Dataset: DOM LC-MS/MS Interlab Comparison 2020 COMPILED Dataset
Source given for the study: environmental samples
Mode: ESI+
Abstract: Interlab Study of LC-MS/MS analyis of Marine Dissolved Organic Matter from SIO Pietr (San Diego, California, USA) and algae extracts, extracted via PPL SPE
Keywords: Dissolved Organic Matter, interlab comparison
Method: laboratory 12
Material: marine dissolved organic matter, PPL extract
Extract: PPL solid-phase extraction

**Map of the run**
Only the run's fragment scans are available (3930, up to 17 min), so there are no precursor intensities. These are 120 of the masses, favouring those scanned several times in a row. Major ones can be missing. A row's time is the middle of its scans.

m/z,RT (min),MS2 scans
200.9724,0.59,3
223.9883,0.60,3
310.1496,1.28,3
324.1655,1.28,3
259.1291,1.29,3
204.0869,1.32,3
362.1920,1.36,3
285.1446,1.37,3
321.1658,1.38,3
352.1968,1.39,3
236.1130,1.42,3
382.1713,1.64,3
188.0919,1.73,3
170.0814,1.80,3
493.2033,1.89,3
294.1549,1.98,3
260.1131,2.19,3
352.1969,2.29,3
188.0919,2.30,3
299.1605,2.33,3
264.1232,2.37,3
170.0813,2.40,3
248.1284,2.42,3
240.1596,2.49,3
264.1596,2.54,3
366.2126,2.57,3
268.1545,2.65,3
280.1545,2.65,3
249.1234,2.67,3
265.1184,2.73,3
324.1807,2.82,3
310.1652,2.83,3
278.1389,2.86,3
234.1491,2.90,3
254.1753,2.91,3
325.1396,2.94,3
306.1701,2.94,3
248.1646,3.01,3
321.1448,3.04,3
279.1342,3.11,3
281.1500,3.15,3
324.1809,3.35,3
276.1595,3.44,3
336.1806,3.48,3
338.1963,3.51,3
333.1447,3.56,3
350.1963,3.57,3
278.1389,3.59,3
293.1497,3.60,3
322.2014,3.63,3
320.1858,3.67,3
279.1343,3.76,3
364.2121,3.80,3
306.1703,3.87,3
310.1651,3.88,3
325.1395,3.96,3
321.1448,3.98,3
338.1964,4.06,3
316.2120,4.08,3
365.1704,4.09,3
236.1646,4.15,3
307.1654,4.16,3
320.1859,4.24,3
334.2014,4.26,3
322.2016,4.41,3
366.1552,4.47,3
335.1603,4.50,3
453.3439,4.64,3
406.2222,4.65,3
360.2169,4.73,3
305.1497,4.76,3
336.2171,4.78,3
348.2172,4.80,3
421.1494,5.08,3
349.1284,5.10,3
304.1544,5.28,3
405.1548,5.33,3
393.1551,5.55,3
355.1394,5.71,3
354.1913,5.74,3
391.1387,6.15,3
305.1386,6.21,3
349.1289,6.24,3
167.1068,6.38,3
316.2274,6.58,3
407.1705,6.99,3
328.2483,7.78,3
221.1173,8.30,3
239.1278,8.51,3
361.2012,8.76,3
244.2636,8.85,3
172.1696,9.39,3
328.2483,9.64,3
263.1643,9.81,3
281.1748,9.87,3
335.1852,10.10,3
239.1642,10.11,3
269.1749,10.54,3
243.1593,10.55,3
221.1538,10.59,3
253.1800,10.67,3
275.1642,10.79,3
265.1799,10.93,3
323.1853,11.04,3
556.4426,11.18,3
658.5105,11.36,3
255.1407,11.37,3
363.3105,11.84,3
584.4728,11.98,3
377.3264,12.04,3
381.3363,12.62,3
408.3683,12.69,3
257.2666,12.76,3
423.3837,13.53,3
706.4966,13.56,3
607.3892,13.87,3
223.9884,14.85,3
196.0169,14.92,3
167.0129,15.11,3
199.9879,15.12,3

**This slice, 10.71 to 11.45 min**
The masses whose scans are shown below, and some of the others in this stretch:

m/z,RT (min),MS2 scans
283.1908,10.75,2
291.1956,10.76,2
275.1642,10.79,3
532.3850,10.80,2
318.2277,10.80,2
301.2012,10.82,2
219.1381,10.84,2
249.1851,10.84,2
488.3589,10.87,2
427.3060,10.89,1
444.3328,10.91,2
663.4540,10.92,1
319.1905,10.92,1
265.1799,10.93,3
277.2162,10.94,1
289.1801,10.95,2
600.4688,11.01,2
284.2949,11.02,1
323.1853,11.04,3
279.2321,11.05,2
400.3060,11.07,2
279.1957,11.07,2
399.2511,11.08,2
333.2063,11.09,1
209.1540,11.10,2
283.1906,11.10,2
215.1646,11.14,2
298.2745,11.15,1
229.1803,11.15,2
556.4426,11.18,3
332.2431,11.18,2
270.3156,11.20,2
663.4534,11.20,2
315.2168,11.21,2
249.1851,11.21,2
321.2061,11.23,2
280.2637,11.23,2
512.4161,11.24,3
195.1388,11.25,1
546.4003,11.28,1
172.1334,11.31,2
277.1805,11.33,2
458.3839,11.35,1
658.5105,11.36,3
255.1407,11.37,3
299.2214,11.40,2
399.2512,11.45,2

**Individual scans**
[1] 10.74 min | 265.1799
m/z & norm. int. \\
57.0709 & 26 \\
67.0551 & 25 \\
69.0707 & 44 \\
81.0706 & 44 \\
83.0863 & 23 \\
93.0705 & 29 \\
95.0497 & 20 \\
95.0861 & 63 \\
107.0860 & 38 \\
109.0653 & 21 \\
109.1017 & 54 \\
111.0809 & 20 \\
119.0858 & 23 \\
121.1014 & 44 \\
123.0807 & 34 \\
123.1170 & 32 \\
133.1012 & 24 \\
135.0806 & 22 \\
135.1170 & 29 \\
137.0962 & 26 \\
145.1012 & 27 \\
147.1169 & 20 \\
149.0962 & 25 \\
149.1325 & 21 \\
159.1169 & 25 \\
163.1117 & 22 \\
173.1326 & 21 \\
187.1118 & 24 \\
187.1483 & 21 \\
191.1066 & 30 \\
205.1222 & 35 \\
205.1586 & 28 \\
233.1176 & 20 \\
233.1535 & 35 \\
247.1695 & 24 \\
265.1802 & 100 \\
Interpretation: Level 3: related to the [M+H-H2O]+ ion of 2-Methyl-6-methylidene-9-propan-2-yl-11-oxatricyclo[6.2.1.01,5]undecan-8-ol, C=C1CC2(O)OC3(CC2C(C)C)C(C)CCC13, with +CH2O2 (+46.0055 Da). (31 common, 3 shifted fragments) That gives C16H25O3+. The link is tentative.
Peak assignments:
  265.1802 C16H25O3+ (precursor)
  247.1695 C16H23O2+ (H2O lost)
  205.1222 C13H17O2+ (C3H8O lost)
  191.1066 C12H15O2+ (C4H10O lost)
  173.1326 C13H17+ (C3H8O3 lost)
  163.1117 C11H15O+
  159.1169 C12H15+
  149.1325 C11H17+
  149.0962 C10H13O+
  147.1169 C11H15+
  145.1012 C11H13+
  137.0962 C9H13O+
  135.1170 C10H15+
  135.0806 C9H11O+
  123.1170 C9H15+
  119.0858 C9H11+
  111.0809 C7H11O+
  109.1017 C8H13+
  109.0653 C7H9O+
  107.0860 C8H11+
  95.0861 C7H11+
  93.0705 C7H9+
  83.0863 C6H11+
  81.0706 C6H9+
  69.0707 C5H9+
  67.0551 C5H7+
  57.0709 C4H9+

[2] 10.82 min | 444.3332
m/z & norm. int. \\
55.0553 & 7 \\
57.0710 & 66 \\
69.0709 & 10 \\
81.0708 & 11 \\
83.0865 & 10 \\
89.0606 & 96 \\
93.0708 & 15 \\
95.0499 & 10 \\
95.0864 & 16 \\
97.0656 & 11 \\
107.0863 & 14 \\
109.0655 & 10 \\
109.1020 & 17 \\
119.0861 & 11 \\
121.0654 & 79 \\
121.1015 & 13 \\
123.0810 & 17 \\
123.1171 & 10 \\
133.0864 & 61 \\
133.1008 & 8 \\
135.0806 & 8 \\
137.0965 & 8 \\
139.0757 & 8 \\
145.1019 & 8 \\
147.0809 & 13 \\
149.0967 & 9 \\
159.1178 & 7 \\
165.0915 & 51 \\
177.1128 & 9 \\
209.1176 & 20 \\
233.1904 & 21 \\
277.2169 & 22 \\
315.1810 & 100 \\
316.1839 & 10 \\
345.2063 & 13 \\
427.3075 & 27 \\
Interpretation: C24H46NO6+; most likely C24H42O6 as [M+NH4]+. No structure assigned.
Chance of each structure for C24H42O6 [M+NH4]+:
  CC(C)(C)CC(C)(C)c1ccc(OCCOCCOCCOCCOCCO)cc1 53%
  not listed 47%
Peak assignments:
  427.3075 C24H43O6+ (NH3 lost)
  315.1810 C16H27O6+
  233.1904 C16H25O+
  209.1176 C12H17O3+
  165.0915 C10H13O2+
  159.1178 C12H15+
  149.0967 C10H13O+
  147.0809 C10H11O+
  145.1019 C11H13+
  139.0757 C8H11O2+
  137.0965 C9H13O+
  135.0806 C9H11O+
  123.1171 C9H15+
  121.0654 C8H9O+
  119.0861 C9H11+
  109.1020 C8H13+
  109.0655 C7H9O+
  107.0863 C8H11+
  97.0656 C6H9O+
  95.0864 C7H11+
  95.0499 C6H7O+
  93.0708 C7H9+
  83.0865 C6H11+
  81.0708 C6H9+
  69.0709 C5H9+
  57.0710 C4H9+
  55.0553 C4H7+

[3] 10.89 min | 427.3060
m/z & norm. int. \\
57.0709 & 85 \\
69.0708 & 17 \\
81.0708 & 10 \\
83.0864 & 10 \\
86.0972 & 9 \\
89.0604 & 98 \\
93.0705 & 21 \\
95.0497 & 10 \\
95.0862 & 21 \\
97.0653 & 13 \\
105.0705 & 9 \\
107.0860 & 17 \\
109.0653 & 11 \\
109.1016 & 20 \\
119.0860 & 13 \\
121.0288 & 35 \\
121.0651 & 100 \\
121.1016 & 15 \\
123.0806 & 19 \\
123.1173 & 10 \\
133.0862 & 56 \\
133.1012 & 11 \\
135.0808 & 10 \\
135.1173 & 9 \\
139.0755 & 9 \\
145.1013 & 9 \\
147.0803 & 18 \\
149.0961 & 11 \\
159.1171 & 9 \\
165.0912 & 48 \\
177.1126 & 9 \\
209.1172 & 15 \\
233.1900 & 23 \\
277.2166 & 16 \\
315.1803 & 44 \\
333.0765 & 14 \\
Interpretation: Comes out with scan 2, and the two masses fit one molecule, C24H42O6, as [M+NH4]+ there and [M+H]+ here. Tentatively CC(C)(C)CC(C)(C)c1ccc(OCCOCCOCCOCCOCCO)cc1 (C24H42O6, [M+H]+).
Chance of each structure for C24H42O6 [M+H]+:
  CC(C)(C)CC(C)(C)c1ccc(OCCOCCOCCOCCOCCO)cc1 57%
  CCCCCC(C)(C)c1ccc(OCCOCCOCCOCCOCCO)cc1 3%
  not listed 40%
Peak assignments:
  315.1803 C16H27O6+
  277.2166 C18H29O2+
  233.1900 C16H25O+
  209.1172 C12H17O3+
  165.0912 C10H13O2+
  159.1171 C12H15+
  149.0961 C10H13O+
  147.0803 C10H11O+
  145.1013 C11H13+
  139.0755 C8H11O2+
  135.1173 C10H15+
  135.0808 C9H11O+
  123.1173 C9H15+
  121.0651 C8H9O+
  121.0288 C7H5O2+
  119.0860 C9H11+
  109.1016 C8H13+
  109.0653 C7H9O+
  107.0860 C8H11+
  105.0705 C8H9+
  97.0653 C6H9O+
  95.0862 C7H11+
  95.0497 C6H7O+
  93.0705 C7H9+
  83.0864 C6H11+
  81.0708 C6H9+
  69.0708 C5H9+
  57.0709 C4H9+

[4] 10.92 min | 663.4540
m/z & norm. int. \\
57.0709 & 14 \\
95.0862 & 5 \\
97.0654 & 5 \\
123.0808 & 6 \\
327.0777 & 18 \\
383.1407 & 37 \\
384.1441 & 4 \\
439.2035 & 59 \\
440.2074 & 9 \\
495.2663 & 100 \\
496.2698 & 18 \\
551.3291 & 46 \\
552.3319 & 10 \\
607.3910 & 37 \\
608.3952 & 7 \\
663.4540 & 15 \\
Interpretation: Tentative: Tris(2,4-di-tert-butylphenyl)phosphate (C42H63O4P, [M+H]+), CC(C)(C)c1ccc(OP(=O)(Oc2ccc(C(C)(C)C)cc2C(C)(C)C)Oc2ccc(C(C)(C)C)cc2C(C)(C)C)c(C(C)(C)C)c1, or a close isomer. Compound class: Organic acids and derivatives > Organic phosphoric acids and derivatives.
Peak assignments:
  663.4540 C42H64O4P+ (precursor)
  607.3910 C38H56O4P+ (C4H8 lost)
  551.3291 C34H48O4P+
  495.2663 C30H40O4P+
  439.2035 C26H32O4P+
  383.1407 C22H24O4P+

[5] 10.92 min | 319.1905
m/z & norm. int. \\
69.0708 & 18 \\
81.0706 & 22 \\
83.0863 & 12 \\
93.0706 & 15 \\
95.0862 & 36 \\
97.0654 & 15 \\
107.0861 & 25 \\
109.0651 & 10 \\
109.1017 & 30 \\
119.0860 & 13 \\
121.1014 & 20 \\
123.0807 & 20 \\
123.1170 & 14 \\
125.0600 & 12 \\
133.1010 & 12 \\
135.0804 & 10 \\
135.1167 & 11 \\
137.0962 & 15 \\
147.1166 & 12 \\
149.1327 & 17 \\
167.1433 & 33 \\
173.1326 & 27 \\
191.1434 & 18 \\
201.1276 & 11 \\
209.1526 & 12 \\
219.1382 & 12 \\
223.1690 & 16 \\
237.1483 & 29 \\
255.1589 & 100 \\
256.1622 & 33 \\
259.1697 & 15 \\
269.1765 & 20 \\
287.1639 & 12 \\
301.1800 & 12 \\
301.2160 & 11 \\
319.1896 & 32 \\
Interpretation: Composition C19H27O4+; not identified further.
Peak assignments:
  319.1896 C19H27O4+ (precursor)
  301.1800 C19H25O3+ (H2O lost)
  269.1765 C15H25O4+ (C4H2 lost)
  259.1697 C17H23O2+ (C2H4O2 lost)
  219.1382 C14H19O2+
  201.1276 C14H17O+
  191.1434 C13H19O+
  173.1326 C13H17+
  167.1433 C11H19O+
  149.1327 C11H17+
  147.1166 C11H15+
  137.0962 C9H13O+
  135.1167 C10H15+
  135.0804 C9H11O+
  125.0600 C7H9O2+
  123.1170 C9H15+
  119.0860 C9H11+
  109.1017 C8H13+
  109.0651 C7H9O+
  107.0861 C8H11+
  97.0654 C6H9O+
  95.0862 C7H11+
  93.0706 C7H9+
  83.0863 C6H11+
  81.0706 C6H9+
  69.0708 C5H9+

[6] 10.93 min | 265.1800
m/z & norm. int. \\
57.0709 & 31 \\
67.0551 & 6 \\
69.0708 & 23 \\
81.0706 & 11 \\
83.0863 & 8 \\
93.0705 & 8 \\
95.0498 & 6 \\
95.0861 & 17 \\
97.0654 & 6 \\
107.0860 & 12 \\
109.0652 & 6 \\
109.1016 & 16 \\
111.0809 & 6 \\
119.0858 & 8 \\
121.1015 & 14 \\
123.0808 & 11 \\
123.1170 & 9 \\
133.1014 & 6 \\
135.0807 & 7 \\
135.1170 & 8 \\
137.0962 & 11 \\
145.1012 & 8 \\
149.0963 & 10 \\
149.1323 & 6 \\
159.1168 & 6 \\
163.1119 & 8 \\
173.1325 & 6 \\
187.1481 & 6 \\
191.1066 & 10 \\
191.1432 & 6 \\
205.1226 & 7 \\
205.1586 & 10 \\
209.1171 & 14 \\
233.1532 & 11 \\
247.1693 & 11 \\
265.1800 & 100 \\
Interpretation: Composition C16H25O3+; not identified further.
Peak assignments:
  265.1800 C16H25O3+ (precursor)
  247.1693 C16H23O2+ (H2O lost)
  209.1171 C12H17O3+ (C4H8 lost)
  205.1586 C14H21O+ (C2H4O2 lost)
  205.1226 C13H17O2+ (C3H8O lost)
  191.1432 C13H19O+ (C3H6O2 lost)
  191.1066 C12H15O2+ (C4H10O lost)
  187.1481 C14H19+ (C2H6O3 lost)
  173.1325 C13H17+ (C3H8O3 lost)
  163.1119 C11H15O+
  159.1168 C12H15+
  149.1323 C11H17+
  149.0963 C10H13O+
  145.1012 C11H13+
  137.0962 C9H13O+
  135.1170 C10H15+
  135.0807 C9H11O+
  123.1170 C9H15+
  119.0858 C9H11+
  111.0809 C7H11O+
  109.1016 C8H13+
  109.0652 C7H9O+
  107.0860 C8H11+
  97.0654 C6H9O+
  95.0861 C7H11+
  95.0498 C6H7O+
  93.0705 C7H9+
  83.0863 C6H11+
  81.0706 C6H9+
  69.0708 C5H9+
  67.0551 C5H7+
  57.0709 C4H9+

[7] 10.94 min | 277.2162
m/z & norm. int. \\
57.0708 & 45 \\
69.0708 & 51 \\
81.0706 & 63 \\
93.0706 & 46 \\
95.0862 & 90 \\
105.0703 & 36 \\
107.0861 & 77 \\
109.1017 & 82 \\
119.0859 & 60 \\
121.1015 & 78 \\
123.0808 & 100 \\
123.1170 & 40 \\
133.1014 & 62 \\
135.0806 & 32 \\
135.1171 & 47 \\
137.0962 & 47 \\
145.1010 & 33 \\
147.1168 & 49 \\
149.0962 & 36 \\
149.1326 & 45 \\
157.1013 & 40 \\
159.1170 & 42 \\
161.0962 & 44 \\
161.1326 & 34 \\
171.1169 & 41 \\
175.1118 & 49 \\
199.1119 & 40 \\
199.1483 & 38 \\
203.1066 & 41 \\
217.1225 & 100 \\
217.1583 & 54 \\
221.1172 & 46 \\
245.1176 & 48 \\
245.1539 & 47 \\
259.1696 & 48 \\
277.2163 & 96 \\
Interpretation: Composition C18H29O2+; not identified further.
Peak assignments:
  277.2163 C18H29O2+ (precursor)
  199.1483 C15H19+
  175.1118 C12H15O+
  161.1326 C12H17+
  161.0962 C11H13O+
  159.1170 C12H15+
  149.1326 C11H17+
  149.0962 C10H13O+
  147.1168 C11H15+
  145.1010 C11H13+
  137.0962 C9H13O+
  135.1171 C10H15+
  135.0806 C9H11O+
  123.1170 C9H15+
  119.0859 C9H11+
  109.1017 C8H13+
  107.0861 C8H11+
  105.0703 C8H9+
  95.0862 C7H11+
  93.0706 C7H9+
  81.0706 C6H9+
  69.0708 C5H9+
  57.0708 C4H9+

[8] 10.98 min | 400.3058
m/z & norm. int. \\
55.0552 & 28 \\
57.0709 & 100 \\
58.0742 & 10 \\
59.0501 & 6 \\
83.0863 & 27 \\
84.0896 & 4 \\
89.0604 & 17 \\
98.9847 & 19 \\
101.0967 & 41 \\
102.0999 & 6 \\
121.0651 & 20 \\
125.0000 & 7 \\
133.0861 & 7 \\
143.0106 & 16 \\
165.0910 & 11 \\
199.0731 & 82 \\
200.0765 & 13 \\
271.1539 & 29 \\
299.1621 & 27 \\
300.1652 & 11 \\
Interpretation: C22H42NO5+; most likely C22H38O5 as [M+NH4]+. No structure assigned. Class: Benzene and substituted derivatives.
Chance of each structure for C22H38O5 [M+NH4]+:
  Triton X-45(n=4), CC(C)(C)CC(C)(C)c1ccc(OCCOCCOCCOCCO)cc1 27%
  not listed 73%
Peak assignments:
  165.0910 C10H13O2+
  121.0651 C8H9O+
  101.0967 C6H13O+
  83.0863 C6H11+
  59.0501 C3H7O+
  57.0709 C4H9+
  55.0552 C4H7+

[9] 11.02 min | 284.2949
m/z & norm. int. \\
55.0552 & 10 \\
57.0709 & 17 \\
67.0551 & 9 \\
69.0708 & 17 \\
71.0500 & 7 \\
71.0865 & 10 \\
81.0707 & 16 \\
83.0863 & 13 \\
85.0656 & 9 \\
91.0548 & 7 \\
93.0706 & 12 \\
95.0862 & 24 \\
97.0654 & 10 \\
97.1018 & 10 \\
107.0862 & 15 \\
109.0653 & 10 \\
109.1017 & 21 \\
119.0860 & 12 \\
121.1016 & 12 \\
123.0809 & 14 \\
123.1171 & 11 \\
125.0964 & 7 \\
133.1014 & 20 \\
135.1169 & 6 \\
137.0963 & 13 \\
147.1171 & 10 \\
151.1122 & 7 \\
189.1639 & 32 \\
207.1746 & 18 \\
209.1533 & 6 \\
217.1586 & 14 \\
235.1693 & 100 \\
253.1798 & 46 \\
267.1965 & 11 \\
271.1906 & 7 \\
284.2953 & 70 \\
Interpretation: Composition C18H38NO+; not identified further.

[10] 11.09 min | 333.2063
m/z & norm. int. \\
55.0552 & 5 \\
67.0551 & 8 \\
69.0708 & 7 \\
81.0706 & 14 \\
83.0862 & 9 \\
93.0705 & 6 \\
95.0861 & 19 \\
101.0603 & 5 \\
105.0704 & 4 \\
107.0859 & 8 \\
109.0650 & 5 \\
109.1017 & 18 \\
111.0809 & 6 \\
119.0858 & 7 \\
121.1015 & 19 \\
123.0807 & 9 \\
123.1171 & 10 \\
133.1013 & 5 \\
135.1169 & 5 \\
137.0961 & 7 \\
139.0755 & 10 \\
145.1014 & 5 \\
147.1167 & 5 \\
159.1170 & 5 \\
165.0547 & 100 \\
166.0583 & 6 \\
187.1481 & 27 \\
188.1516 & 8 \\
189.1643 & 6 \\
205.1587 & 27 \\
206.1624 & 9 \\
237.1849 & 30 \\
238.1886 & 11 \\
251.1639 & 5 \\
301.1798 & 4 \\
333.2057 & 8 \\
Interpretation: Composition C20H29O4+; not identified further.
Peak assignments:
  333.2057 C20H29O4+ (precursor)
  301.1798 C19H25O3+ (CH4O lost)
  237.1849 C15H25O2+ (C5H4O2 lost)
  205.1587 C14H21O+
  189.1643 C14H21+
  187.1481 C14H19+
  165.0547 C9H9O3+
  159.1170 C12H15+
  147.1167 C11H15+
  145.1014 C11H13+
  139.0755 C8H11O2+
  137.0961 C9H13O+
  135.1169 C10H15+
  123.1171 C9H15+
  119.0858 C9H11+
  111.0809 C7H11O+
  109.1017 C8H13+
  109.0650 C7H9O+
  107.0859 C8H11+
  105.0704 C8H9+
  101.0603 C5H9O2+
  95.0861 C7H11+
  93.0705 C7H9+
  83.0862 C6H11+
  81.0706 C6H9+
  69.0708 C5H9+
  67.0551 C5H7+
  55.0552 C4H7+

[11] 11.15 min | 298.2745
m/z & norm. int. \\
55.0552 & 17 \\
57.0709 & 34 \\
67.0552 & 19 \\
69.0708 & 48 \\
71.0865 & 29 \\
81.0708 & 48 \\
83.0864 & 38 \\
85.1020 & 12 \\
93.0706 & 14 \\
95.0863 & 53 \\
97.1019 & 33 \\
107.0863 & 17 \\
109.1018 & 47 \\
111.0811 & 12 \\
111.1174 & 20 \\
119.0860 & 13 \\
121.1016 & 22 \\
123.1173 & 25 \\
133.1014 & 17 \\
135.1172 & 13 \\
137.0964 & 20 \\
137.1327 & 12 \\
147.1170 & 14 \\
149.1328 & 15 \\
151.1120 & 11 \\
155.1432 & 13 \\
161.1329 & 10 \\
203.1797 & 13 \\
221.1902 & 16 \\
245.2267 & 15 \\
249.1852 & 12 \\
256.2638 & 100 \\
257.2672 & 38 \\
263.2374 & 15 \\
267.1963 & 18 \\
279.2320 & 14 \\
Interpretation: Composition C18H36NO2+; not identified further.
Peak assignments:
  263.2374 C18H31O+ (H2O + NH3 lost)
  256.2638 C16H34NO+ (C2H2O lost)
  245.2267 C18H29+ (2 H2O + NH3 lost)
  221.1902 C15H25O+
  203.1797 C15H23+
  161.1329 C12H17+
  155.1432 C10H19O+
  151.1120 C10H15O+
  149.1328 C11H17+
  147.1170 C11H15+
  137.1327 C10H17+
  137.0964 C9H13O+
  135.1172 C10H15+
  123.1173 C9H15+
  119.0860 C9H11+
  111.1174 C8H15+
  111.0811 C7H11O+
  109.1018 C8H13+
  107.0863 C8H11+
  97.1019 C7H13+
  95.0863 C7H11+
  93.0706 C7H9+
  85.1020 C6H13+
  83.0864 C6H11+
  81.0708 C6H9+
  71.0865 C5H11+
  69.0708 C5H9+
  67.0552 C5H7+
  57.0709 C4H9+
  55.0552 C4H7+

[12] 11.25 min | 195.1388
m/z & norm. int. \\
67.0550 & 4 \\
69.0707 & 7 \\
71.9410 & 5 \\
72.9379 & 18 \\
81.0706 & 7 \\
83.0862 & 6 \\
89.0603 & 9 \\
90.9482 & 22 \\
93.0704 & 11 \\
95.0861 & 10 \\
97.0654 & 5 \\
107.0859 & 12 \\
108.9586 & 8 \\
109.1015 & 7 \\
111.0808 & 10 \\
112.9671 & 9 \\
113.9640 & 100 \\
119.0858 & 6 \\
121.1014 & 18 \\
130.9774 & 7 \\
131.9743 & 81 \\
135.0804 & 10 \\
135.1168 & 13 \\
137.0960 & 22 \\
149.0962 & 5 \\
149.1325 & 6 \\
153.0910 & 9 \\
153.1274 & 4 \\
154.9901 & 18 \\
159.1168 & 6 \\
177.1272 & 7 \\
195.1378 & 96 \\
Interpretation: C12H19O2+; most likely C12H18O2 as [M+H]+. No structure assigned. Some main peaks are unassigned, so the spectrum may be mixed.

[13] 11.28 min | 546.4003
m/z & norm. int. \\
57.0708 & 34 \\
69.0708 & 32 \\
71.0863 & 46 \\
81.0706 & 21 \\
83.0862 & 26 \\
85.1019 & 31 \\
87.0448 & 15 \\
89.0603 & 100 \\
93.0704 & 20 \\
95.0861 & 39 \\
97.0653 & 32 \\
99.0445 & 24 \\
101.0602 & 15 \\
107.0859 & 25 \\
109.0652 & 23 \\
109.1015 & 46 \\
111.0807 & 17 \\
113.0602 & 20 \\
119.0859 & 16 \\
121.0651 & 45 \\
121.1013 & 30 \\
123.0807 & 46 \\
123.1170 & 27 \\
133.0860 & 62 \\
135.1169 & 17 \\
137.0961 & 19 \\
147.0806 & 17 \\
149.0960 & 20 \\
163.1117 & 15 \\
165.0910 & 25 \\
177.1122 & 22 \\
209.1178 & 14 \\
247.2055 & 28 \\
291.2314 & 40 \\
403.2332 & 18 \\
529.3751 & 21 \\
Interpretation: C29H56NO8+; most likely C29H52O8 as [M+NH4]+. No structure assigned.
Peak assignments:
  529.3751 C29H53O8+ (NH3 lost)
  403.2332 C20H35O8+
  247.2055 C17H27O+
  209.1178 C12H17O3+
  165.0910 C10H13O2+
  163.1117 C11H15O+
  149.0960 C10H13O+
  147.0806 C10H11O+
  137.0961 C9H13O+
  135.1169 C10H15+
  123.1170 C9H15+
  121.0651 C8H9O+
  119.0859 C9H11+
  113.0602 C6H9O2+
  111.0807 C7H11O+
  109.1015 C8H13+
  109.0652 C7H9O+
  107.0859 C8H11+
  101.0602 C5H9O2+
  99.0445 C5H7O2+
  97.0653 C6H9O+
  95.0861 C7H11+
  93.0704 C7H9+
  87.0448 C4H7O2+
  85.1019 C6H13+
  83.0862 C6H11+
  81.0706 C6H9+
  71.0863 C5H11+
  69.0708 C5H9+
  57.0708 C4H9+

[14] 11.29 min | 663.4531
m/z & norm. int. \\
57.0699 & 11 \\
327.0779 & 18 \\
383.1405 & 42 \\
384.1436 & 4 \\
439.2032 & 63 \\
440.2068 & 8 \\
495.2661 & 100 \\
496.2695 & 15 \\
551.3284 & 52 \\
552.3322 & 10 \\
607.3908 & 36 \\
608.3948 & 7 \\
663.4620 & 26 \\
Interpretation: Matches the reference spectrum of Tris(2,4-di-tert-butylphenyl)phosphate. Formula C42H63O4P, ion [M+H]+, structure CC(C)(C)c1ccc(OP(=O)(Oc2ccc(C(C)(C)C)cc2C(C)(C)C)Oc2ccc(C(C)(C)C)cc2C(C)(C)C)c(C(C)(C)C)c1. Class: Organic phosphoric acids and derivatives.
Peak assignments:
  663.4620 C42H64O4P+ (precursor)
  607.3908 C38H56O4P+ (C4H8 lost)
  551.3284 C34H48O4P+
  495.2661 C30H40O4P+
  439.2032 C26H32O4P+
  383.1405 C22H24O4P+

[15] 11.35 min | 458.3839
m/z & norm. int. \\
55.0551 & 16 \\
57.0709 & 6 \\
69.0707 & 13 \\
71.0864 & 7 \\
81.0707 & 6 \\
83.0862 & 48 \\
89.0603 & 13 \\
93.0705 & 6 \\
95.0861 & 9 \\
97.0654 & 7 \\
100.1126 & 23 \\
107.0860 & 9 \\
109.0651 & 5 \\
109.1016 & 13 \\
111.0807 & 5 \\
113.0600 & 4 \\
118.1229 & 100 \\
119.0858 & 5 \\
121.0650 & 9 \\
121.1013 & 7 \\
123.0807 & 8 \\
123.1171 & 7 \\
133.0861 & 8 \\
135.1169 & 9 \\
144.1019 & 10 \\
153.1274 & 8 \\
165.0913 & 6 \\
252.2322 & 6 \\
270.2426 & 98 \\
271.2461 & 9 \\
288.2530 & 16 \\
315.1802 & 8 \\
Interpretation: C26H52NO5+; most likely C26H51NO5 as [M+H]+. No structure assigned.
Peak assignments:
  252.2322 C16H30NO+
  165.0913 C10H13O2+
  153.1274 C10H17O+
  144.1019 C7H14NO2+
  135.1169 C10H15+
  123.1171 C9H15+
  121.0650 C8H9O+
  119.0858 C9H11+
  118.1229 C6H16NO+
  113.0600 C6H9O2+
  111.0807 C7H11O+
  109.1016 C8H13+
  109.0651 C7H9O+
  107.0860 C8H11+
  100.1126 C6H14N+
  97.0654 C6H9O+
  95.0861 C7H11+
  93.0705 C7H9+
  83.0862 C6H11+
  81.0707 C6H9+
  71.0864 C5H11+
  69.0707 C5H9+
  57.0709 C4H9+
  55.0551 C4H7+

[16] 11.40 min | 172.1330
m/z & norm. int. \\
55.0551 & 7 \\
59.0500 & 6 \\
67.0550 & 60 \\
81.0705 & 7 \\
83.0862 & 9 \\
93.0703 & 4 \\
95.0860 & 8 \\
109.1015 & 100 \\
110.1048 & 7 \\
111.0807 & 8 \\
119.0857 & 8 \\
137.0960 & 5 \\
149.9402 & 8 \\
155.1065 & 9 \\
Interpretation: Composition C9H18NO2+; not identified further.
Peak assignments:
  155.1065 C9H15O2+ (NH3 lost)
  137.0960 C9H13O+ (H2O + NH3 lost)
  119.0857 C9H11+ (2 H2O + NH3 lost)
  111.0807 C7H11O+ (C2H7NO lost)
  109.1015 C8H13+ (CH5NO2 lost)
  95.0860 C7H11+ (C2H7NO2 lost)
  93.0703 C7H9+
  83.0862 C6H11+ (C3H7NO2 lost)
  81.0705 C6H9+ (C3H9NO2 lost)
  67.0550 C5H7+
  59.0500 C3H7O+
  55.0551 C4H7+

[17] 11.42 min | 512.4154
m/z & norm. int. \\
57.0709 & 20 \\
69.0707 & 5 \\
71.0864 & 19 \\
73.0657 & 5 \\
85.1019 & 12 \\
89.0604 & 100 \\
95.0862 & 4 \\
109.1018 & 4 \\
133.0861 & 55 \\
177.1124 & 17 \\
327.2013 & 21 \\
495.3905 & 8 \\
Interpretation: Level 3: related to the [M+NH4]+ ion of Polidocanol, CCCCCCCCCCCCOCCOCCOCCOCCOCCOCCOCCOCCOCCO, with -C4H8O2 (-88.0524 Da). (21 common, 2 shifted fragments) That gives C26H54O8 ([M+NH4]+). Treat the relationship as a lead only.
Peak assignments:
  495.3905 C26H55O8+ (NH3 lost)
  327.2013 C14H31O8+
  177.1124 C8H17O4+
  89.0604 C4H9O2+
  85.1019 C6H13+
  73.0657 C4H9O+
  71.0864 C5H11+
  69.0707 C5H9+
  57.0709 C4H9+

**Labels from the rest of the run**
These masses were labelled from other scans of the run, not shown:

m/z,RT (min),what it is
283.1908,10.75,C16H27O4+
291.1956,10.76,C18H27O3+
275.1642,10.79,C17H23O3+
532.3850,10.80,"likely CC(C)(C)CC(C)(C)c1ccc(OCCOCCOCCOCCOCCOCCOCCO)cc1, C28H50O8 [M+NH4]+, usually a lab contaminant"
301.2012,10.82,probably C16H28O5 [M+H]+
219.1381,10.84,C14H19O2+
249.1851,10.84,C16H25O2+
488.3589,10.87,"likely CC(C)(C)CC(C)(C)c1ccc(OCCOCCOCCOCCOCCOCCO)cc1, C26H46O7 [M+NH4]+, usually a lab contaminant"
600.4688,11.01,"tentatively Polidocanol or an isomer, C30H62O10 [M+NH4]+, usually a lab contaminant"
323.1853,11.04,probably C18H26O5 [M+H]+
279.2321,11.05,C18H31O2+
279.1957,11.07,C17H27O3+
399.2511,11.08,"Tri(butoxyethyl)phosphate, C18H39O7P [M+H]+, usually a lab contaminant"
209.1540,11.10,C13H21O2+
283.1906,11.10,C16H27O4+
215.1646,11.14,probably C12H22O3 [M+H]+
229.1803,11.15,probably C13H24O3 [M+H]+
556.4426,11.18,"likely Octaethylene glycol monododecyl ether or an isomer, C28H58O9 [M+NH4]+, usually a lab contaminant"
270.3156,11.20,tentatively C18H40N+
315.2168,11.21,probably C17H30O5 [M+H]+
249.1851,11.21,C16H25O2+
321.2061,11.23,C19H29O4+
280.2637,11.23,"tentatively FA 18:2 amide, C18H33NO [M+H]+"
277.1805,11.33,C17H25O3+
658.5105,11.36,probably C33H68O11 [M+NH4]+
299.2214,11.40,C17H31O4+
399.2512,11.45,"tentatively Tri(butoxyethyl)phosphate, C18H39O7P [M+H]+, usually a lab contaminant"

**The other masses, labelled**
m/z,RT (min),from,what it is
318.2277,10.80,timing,probably [M+NH4]+ of the molecule that gives 301.2012 (C16H28O5)
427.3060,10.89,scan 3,"tentatively CC(C)(C)CC(C)(C)c1ccc(OCCOCCOCCOCCOCCO)cc1, C24H42O6 [M+H]+, usually a lab contaminant"
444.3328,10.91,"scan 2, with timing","probably [M+NH4]+ of the molecule that gives 427.3060 (tentatively CC(C)(C)CC(C)(C)c1ccc(OCCOCCOCCOCCOCCO)cc1), usually a lab contaminant"
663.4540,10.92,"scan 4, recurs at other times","tentatively Tris(2,4-di-tert-butylphenyl)phosphate or an isomer, C42H63O4P [M+H]+, usually a lab contaminant (perhaps background, or a peak's tail)"
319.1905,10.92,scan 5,C19H27O4+
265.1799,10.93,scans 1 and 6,C16H25O3+
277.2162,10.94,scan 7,C18H29O2+
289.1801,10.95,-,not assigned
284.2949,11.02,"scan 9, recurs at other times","probably C18H38NO+ (perhaps background, or a peak's tail)"
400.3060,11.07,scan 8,"probably C22H38O5 [M+NH4]+, in a PEG-type series, so probably a contaminant"
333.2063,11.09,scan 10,C20H29O4+
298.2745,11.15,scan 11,C18H36NO2+
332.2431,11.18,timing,probably [M+NH4]+ of the molecule that gives 315.2168 (C17H30O5)
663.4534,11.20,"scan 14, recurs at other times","putatively Tris(2,4-di-tert-butylphenyl)phosphate, C42H63O4P [M+H]+, usually a lab contaminant (perhaps background, or a peak's tail)"
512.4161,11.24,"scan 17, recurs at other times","probably C26H54O8 [M+NH4]+ (perhaps background, or a peak's tail)"
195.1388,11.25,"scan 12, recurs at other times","probably C12H18O2 [M+H]+ (the spectrum may be mixed) (perhaps background, or a peak's tail)"
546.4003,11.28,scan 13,probably C29H52O8 [M+NH4]+
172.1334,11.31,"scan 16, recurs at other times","C9H18NO2+ (perhaps background, or a peak's tail)"
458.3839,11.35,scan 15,probably C26H51NO5 [M+H]+
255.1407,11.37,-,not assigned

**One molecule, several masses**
- At 10.82 min, 2 masses probably come from one molecule, C16H28O5: 301.2012 [M+H]+ and 318.2277 [M+NH4]+.
- At 10.89 min, 2 masses probably come from one molecule, tentatively CC(C)(C)CC(C)(C)c1ccc(OCCOCCOCCOCCOCCO)cc1 (C24H42O6), usually a lab contaminant: 427.3060 [M+H]+ and 444.3328 [M+NH4]+.
- At 11.21 min, 2 masses probably come from one molecule, C17H30O5: 315.2168 [M+H]+ and 332.2431 [M+NH4]+.